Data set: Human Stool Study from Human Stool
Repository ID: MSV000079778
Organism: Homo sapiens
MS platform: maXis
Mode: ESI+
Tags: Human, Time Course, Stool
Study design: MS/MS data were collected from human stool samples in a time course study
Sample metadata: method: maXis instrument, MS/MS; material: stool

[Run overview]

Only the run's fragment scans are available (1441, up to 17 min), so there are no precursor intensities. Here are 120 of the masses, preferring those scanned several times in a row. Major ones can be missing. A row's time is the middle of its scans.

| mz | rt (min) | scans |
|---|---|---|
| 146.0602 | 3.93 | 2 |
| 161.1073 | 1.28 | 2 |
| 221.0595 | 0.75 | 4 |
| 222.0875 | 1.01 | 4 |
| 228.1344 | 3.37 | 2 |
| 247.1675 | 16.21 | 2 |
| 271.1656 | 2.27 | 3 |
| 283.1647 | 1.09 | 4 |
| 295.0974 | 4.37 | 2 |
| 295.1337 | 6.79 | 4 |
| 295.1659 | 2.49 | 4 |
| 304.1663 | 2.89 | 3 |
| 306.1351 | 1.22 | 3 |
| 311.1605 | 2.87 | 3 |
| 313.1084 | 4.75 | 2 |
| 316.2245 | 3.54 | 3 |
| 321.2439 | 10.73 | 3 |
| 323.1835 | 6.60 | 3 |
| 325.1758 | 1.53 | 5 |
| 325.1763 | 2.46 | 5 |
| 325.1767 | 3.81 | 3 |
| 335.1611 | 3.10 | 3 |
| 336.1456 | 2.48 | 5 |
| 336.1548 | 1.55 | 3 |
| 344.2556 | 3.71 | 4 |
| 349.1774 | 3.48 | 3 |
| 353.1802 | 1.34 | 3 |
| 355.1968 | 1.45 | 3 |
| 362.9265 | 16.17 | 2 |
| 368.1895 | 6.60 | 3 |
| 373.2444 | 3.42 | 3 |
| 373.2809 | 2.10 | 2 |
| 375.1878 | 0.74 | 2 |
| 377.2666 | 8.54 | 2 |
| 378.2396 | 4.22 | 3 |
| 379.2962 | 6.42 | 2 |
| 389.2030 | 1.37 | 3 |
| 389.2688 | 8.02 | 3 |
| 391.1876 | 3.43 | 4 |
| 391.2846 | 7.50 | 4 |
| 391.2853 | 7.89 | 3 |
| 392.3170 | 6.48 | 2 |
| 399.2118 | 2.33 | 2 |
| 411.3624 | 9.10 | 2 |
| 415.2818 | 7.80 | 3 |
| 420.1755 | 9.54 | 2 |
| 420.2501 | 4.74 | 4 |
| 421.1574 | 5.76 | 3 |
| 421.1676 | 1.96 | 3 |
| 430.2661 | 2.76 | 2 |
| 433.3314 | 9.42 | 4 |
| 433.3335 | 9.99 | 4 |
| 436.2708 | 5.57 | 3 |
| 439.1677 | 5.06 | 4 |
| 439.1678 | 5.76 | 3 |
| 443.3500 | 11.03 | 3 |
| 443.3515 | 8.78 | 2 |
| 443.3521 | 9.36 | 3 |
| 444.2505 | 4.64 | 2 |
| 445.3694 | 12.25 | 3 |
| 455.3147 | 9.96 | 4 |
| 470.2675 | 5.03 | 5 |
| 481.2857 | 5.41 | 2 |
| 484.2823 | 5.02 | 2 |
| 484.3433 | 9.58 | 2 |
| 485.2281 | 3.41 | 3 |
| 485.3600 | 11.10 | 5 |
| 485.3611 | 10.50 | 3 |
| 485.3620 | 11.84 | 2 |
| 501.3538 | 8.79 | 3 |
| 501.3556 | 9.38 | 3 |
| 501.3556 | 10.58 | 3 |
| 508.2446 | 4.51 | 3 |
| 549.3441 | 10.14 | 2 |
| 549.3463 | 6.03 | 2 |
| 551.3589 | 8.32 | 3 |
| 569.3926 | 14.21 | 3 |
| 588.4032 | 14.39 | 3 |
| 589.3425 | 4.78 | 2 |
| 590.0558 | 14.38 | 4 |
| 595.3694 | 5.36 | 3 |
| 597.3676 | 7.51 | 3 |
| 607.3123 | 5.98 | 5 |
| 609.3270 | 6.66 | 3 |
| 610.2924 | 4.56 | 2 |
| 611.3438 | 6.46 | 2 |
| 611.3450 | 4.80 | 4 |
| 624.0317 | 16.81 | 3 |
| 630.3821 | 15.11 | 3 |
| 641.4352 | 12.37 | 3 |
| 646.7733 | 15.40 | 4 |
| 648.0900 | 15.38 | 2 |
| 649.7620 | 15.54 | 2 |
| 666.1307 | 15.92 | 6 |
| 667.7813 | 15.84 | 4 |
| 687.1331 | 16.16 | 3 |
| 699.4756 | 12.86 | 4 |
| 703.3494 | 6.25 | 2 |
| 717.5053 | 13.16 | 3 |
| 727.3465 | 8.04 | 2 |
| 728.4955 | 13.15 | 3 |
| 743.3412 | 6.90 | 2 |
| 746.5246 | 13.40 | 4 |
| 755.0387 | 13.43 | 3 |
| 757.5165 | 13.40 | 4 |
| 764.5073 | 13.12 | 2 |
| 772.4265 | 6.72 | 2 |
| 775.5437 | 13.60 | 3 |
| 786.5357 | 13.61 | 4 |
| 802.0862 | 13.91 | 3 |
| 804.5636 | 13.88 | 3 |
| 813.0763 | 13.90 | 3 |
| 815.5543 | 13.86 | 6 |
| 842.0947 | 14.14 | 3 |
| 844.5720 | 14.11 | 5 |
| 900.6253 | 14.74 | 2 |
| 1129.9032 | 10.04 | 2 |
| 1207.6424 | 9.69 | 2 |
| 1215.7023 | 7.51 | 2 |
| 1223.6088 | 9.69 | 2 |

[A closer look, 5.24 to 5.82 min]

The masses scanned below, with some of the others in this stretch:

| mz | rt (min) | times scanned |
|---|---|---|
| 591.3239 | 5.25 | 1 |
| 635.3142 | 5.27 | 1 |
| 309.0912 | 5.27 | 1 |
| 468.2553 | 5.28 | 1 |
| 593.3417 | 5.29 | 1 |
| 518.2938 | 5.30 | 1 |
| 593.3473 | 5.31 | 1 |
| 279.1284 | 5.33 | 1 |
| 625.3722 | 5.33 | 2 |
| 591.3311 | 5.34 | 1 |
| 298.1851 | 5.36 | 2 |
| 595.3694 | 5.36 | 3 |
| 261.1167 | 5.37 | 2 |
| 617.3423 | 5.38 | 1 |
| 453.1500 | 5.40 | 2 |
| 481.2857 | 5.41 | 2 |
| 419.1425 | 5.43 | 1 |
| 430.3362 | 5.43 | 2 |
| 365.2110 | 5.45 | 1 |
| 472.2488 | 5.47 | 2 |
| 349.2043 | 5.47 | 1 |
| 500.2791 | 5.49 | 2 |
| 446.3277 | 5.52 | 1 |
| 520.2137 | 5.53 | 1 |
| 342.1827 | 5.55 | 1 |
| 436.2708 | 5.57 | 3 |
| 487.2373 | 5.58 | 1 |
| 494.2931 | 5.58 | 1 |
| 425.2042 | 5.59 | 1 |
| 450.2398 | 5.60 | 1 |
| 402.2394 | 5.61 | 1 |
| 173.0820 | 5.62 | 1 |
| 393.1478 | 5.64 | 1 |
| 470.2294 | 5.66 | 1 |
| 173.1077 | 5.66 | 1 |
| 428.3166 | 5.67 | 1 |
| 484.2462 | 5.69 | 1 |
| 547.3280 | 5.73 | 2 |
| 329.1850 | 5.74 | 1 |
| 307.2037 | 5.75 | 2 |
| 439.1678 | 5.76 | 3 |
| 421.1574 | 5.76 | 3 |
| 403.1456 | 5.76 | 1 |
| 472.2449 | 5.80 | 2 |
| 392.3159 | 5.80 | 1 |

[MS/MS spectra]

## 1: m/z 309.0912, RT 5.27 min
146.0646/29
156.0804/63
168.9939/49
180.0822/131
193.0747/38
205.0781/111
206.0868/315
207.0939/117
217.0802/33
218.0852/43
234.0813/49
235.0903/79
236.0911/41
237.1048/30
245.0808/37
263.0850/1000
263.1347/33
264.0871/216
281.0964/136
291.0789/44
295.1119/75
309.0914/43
Ranked ion formulas (unconfirmed): C14H17N2O4S+, score 0.86. Top candidate: [M+H]+ of C14H16N2O4S. Assuming C14H17N2O4S+: peaks explained: 291.0789 C14H15N2O3S+, 281.0964 C13H17N2O3S+, 263.0850 C13H15N2O2S+, 236.0911 C12H14NO4+, 235.0903 C12H15N2OS+, 207.0939 C11H15N2S+, 205.0781 C11H13N2S+, 156.0804 C11H10N+. Mass differences fit CO to 281.0964, CH2O2 to 263.0850.

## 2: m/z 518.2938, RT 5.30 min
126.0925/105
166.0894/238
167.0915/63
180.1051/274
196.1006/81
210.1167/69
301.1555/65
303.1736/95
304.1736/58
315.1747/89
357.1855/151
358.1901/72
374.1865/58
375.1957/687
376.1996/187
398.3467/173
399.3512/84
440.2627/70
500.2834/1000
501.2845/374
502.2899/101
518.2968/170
Mass differences fit H2O to 500.2834. Low-mass fragments fit 126.0925 C7H12NO+.

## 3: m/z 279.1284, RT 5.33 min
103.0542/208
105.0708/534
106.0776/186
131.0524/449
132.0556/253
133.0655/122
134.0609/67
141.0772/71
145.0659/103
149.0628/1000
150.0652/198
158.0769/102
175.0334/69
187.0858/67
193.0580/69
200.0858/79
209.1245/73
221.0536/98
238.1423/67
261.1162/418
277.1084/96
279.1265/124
Ranked ion formulas (unconfirmed): C13H19N4OS+, score 0.71. Top candidate: [M+H]+ of C13H18N4OS. Assuming C13H19N4OS+: assigned ions: 261.1162 C13H17N4S+, 200.0858 C8H14N3OS+, 187.0858 C11H11N2O+, 175.0334 C9H7N2S+, 145.0659 C10H9O+, 141.0772 C5H9N4O+, 133.0655 C9H9O+, 132.0556 C7H6N3+, 131.0524 C6H11OS+, 105.0708 C8H9+, 103.0542 C8H7+. Mass differences fit H2O to 261.1162.

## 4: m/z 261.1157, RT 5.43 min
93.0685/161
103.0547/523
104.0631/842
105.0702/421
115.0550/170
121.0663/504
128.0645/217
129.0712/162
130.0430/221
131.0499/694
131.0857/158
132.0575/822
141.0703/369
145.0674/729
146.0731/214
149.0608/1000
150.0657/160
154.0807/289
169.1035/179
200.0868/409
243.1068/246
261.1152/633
Ranked ion formulas (unconfirmed): C12H21O4S+, score 0.37. Low-mass fragments fit 141.0703 C11H9+, 131.0857 C10H11+, 115.0550 C9H7+, 105.0702 C8H9+, 103.0547 C8H7+.

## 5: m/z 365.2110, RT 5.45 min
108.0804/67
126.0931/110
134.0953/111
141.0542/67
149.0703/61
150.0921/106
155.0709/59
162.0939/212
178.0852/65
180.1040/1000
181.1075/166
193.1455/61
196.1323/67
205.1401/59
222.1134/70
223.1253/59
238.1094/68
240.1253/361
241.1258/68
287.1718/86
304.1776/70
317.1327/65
Low-mass fragments fit 155.0709 C8H11O3+, 150.0921 C9H12NO+, 108.0804 C7H10N+.

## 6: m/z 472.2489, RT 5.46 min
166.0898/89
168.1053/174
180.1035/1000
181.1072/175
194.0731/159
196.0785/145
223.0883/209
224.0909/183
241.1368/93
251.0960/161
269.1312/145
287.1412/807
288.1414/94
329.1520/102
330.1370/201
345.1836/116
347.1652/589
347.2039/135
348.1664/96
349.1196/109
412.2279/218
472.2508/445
Mass differences fit C2H4O2 to 412.2279.

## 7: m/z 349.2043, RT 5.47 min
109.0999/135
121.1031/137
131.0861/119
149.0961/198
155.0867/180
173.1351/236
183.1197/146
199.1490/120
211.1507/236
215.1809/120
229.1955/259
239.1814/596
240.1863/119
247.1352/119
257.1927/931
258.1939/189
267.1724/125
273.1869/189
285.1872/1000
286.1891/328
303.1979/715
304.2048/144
Tentative composition C20H29O5+. A better scan would help confirm this.

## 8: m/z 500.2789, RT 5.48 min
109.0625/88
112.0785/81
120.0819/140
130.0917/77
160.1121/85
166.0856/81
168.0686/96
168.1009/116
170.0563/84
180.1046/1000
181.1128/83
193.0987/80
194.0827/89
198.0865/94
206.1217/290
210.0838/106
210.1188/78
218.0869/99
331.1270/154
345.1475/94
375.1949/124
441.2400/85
Low-mass fragments fit 160.1121 C11H14N+, 120.0819 C8H10N+.

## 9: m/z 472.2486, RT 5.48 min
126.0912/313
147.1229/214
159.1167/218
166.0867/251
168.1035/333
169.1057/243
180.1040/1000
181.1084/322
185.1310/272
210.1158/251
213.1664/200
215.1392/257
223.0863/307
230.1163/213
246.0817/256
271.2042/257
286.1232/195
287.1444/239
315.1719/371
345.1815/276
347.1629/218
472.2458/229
Low-mass fragments fit 159.1167 C12H15+, 147.1229 C5H15N4O+.

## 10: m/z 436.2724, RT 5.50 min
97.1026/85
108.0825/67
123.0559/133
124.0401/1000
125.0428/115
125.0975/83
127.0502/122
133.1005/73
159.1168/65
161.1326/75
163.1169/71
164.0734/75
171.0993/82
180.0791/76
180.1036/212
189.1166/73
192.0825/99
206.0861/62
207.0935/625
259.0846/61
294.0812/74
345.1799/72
Low-mass fragments fit 161.1326 C12H17+, 159.1168 C12H15+, 133.1005 C10H13+, 124.0401 C6H6NO2+.

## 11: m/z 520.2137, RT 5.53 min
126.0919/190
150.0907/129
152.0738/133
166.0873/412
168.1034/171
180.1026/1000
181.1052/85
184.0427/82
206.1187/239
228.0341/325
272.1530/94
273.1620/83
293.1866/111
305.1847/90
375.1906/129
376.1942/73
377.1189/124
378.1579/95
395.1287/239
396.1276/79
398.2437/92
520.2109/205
Low-mass fragments fit 166.0873 C9H12NO2+, 126.0919 C7H12NO+.

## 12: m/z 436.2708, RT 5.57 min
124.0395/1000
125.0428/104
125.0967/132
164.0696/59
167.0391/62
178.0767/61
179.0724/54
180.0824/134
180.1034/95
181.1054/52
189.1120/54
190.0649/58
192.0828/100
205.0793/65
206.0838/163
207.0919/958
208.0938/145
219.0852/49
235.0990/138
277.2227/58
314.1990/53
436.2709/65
Tentative composition C25H34N5O2+.
Peak assignments:
- 124.0395: C6H6NO2+
- 125.0967: C8H13O+
- 190.0649: C14H8N+
- 206.0838: C14H10N2+•
- 207.0919: C14H11N2+
- 436.2709: C25H34N5O2+ precursor

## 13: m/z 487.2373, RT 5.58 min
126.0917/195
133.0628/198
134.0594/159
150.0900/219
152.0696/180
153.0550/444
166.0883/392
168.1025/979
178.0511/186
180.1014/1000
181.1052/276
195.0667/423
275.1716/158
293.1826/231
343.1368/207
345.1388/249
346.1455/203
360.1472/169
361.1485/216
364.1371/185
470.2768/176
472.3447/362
Not annotated.

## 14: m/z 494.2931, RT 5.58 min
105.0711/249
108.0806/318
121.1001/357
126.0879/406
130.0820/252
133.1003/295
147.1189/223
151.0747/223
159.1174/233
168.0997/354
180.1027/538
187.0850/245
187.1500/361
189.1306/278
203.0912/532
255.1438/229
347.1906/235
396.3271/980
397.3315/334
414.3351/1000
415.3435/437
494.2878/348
Tentative composition C27H44NO5S+.
Peak assignments:
- 108.0806: C7H10N+
- 121.1001: C9H13+
- 133.1003: C10H13+
- 151.0747: C9H11O2+
- 159.1174: C12H15+
- 180.1027: C10H14NO2+
- 189.1306: C10H21OS+
- 203.0912: C9H15O5+
- 347.1906: C17H31O5S+
- 396.3271: C27H42NO+ (H2O4S lost)
- 414.3351: C27H44NO2+ (SO3 lost)
- 494.2878: C27H44NO5S+ precursor

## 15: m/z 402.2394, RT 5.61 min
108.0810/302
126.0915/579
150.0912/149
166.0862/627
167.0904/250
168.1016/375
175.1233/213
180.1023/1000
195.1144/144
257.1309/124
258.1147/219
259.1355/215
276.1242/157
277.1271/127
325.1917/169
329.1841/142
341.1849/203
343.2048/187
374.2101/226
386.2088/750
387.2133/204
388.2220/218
Tentative composition C22H32N3O4+.
Peak assignments:
- 108.0810: C7H10N+
- 126.0915: C7H12NO+
- 150.0912: C9H12NO+
- 166.0862: C9H12NO2+
- 168.1016: C9H14NO2+
- 175.1233: C11H15N2+
- 180.1023: C10H14NO2+
- 257.1309: C20H17+
- 259.1355: C19H17N+•
- 276.1242: C15H18NO4+
- 325.1917: C20H25N2O2+ (C2H7NO2 lost)
- 329.1841: C19H25N2O3+ (C3H7NO lost)
- 341.1849: C20H25N2O3+ (C2H7NO lost)
- 374.2101: C20H28N3O4+ (C2H4 lost)
- 386.2088: C21H28N3O4+ (CH4 lost)
- 388.2220: C21H30N3O4+ (CH2 lost)

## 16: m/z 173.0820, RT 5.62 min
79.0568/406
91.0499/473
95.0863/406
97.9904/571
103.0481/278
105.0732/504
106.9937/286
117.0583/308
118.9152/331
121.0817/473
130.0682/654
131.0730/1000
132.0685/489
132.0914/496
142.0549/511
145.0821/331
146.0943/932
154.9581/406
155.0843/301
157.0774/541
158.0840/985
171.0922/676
Low-mass fragments fit 95.0863 C7H11+.

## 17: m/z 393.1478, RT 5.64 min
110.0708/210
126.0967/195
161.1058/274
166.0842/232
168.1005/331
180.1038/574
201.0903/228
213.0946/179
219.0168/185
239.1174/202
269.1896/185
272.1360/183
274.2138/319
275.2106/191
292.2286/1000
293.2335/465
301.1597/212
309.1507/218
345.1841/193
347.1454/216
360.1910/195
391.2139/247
Low-mass fragments fit 110.0708 C5H8N3+.

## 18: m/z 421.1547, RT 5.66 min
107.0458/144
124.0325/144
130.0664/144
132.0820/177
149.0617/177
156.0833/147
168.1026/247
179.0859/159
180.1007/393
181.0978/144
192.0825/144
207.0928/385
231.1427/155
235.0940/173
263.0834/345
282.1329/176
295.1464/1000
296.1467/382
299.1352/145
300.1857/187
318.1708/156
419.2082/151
Tentative composition C22H22ClN6O+. A better scan would help confirm this.

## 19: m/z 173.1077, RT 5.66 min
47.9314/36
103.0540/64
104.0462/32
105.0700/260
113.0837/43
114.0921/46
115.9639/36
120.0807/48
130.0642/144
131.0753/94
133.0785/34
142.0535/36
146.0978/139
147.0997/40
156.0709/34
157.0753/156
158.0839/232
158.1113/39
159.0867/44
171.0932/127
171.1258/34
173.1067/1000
Tentative composition C11H13N2+. A better scan would help confirm this.

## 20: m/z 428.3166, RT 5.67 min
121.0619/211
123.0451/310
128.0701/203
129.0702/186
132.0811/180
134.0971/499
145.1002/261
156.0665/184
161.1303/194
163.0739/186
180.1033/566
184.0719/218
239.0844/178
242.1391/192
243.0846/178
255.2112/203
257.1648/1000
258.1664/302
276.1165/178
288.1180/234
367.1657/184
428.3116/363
Tentative composition C27H42NO3+. Much of the strong signal is not assigned to this ion.

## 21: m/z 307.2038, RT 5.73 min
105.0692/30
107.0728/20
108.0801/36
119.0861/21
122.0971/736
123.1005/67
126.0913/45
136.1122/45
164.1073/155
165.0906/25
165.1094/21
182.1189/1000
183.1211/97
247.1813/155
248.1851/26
Tentative composition C17H27N2O3+.
Peak assignments:
- 122.0971: C8H12N+
- 126.0913: C7H12NO+
- 136.1122: C9H14N+
- 164.1073: C10H14NO+
- 182.1189: C10H16NO2+
- 247.1813: C15H23N2O+ (C2H4O2 lost)

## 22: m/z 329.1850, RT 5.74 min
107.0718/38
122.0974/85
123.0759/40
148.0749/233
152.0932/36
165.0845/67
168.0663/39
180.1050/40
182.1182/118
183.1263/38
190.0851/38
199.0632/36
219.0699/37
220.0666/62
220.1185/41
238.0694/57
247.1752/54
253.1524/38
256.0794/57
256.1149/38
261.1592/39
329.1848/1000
Mass differences fit C6H10O4 to 183.1263. Low-mass fragments fit 168.0663 C8H10NO3+, 122.0974 C8H12N+.

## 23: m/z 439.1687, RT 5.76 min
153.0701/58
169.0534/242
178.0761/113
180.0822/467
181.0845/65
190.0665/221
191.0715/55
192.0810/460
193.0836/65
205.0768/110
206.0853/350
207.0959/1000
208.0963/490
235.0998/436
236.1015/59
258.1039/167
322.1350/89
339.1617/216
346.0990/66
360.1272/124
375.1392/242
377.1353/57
Composition C22H24ClN6O2+; not identified further.
Peak assignments:
- 153.0701: C12H9+
- 169.0534: C8H10ClN2+
- 190.0665: C14H8N+
- 192.0810: C14H10N+
- 235.0998: C13H16ClN2+

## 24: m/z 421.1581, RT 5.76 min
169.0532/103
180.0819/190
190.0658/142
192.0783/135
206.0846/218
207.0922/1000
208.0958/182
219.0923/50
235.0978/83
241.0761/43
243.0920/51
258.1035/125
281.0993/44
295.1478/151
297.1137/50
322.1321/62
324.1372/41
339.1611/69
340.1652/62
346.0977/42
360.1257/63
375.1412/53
[M+H]+ of C22H21ClN6O, probably Losartan Carboxaldehyde, CCCCc1nc(Cl)c(C=O)n1Cc1ccc(-c2ccccc2-c2nn[nH]n2)cc1.
Peak assignments:
- 169.0532: C8H10ClN2+
- 180.0819: C13H10N+
- 190.0658: C14H8N+
- 235.0978: C14H11N4+
- 241.0761: C17H9N2+
- 339.1611: C22H19N4+ (H3ClN2O lost)
Candidates for C22H21ClN6O [M+H]+, with the chance of each:
- 73% Losartan Carboxaldehyde, CCCCc1nc(Cl)c(C=O)n1Cc1ccc(-c2ccccc2-c2nn[nH]n2)cc1
- 27% not listed

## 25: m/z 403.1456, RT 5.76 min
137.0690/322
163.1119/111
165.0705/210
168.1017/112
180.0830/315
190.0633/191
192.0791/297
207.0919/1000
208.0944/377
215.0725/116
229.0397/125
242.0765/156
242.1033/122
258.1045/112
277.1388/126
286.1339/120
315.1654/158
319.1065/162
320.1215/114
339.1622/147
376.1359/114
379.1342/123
Mass differences fit HCN to 376.1359.

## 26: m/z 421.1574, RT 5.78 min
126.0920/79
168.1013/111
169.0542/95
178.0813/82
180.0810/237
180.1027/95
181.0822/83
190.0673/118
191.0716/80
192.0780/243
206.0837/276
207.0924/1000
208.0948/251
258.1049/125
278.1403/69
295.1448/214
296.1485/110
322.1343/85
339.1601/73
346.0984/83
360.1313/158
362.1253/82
Formula C22H21ClN6O, ion [M+H]+. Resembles Losartan Carboxaldehyde (c1(Cn2c(CCCC)nc(Cl)c2C=O)ccc(-c2ccccc2-c2nn[nH]n2)cc1) but not peak for peak; possibly an isomer.
Peak assignments:
- 180.0810: C13H10N+
- 206.0837: C14H10N2+•
- 258.1049: C16H17ClN+
- 339.1601: C22H19N4+ (H3ClN2O lost)

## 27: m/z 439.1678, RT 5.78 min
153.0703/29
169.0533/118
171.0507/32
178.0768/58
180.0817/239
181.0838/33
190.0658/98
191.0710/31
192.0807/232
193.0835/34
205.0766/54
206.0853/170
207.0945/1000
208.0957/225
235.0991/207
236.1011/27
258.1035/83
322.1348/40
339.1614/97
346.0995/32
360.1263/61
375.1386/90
Tentatively CC(O)CCc1nc(Cl)c(CO)n1Cc1ccc(-c2ccccc2-c2nn[nH]n2)cc1 or a related isomer (C22H23ClN6O2, [M+H]+).
Peak assignments:
- 169.0533: C8H10ClN2+
- 180.0817: C13H10N+
- 190.0658: C14H8N+
- 192.0807: C14H10N+
- 207.0945: C13H16Cl+
Candidates for C22H23ClN6O2 [M+H]+, with the chance of each:
- 23% CC(O)CCc1nc(Cl)c(CO)n1Cc1ccc(-c2ccccc2-c2nn[nH]n2)cc1
- 6% CCCC(O)c1nc(Cl)c(CO)n1Cc1ccc(-c2ccccc2-c2nn[nH]n2)cc1
- 71% not listed

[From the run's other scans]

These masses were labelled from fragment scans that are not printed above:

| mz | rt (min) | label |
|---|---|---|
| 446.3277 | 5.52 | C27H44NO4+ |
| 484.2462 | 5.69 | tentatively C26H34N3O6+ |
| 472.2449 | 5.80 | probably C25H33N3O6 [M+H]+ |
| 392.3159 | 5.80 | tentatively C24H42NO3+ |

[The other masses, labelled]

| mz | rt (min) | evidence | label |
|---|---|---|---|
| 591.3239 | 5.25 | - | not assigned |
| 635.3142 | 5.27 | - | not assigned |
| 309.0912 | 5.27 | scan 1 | not assigned |
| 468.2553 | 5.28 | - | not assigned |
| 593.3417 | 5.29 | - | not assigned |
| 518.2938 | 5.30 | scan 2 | not assigned |
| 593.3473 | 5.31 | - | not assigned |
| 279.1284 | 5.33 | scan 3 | not assigned |
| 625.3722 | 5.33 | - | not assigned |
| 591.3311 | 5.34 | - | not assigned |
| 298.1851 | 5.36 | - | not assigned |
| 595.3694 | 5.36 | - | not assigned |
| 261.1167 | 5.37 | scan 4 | not assigned |
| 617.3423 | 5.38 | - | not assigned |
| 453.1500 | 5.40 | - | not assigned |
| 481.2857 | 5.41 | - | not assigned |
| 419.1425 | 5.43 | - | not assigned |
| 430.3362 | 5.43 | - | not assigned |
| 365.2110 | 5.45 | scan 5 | not assigned |
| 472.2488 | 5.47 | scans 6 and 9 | not assigned |
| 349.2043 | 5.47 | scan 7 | tentatively C20H29O5+ |
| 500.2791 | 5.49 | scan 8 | not assigned |
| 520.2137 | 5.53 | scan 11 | not assigned |
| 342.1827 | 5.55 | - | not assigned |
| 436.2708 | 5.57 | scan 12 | tentatively C25H34N5O2+ |
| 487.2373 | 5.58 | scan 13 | not assigned |
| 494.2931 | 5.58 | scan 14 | tentatively C27H44NO5S+ |
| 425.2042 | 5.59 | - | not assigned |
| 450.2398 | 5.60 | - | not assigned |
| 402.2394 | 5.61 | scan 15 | tentatively C22H32N3O4+ |
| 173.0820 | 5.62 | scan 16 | not assigned |
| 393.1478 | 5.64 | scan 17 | not assigned |
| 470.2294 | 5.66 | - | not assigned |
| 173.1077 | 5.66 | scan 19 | tentatively C11H13N2+ |
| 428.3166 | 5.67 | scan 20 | tentatively C27H42NO3+ (the spectrum may be mixed) |
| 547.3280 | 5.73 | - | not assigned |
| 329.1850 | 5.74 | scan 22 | not assigned |
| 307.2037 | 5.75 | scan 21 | tentatively C17H27N2O3+ |
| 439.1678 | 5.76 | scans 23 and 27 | tentatively CC(O)CCc1nc(Cl)c(CO)n1Cc1ccc(-c2ccccc2-c2nn[nH]n2)cc1 or an isomer, C22H23ClN6O2 [M+H]+ |
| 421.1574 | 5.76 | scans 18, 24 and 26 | likely Losartan Carboxaldehyde, C22H21ClN6O [M+H]+ |
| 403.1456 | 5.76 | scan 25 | not assigned |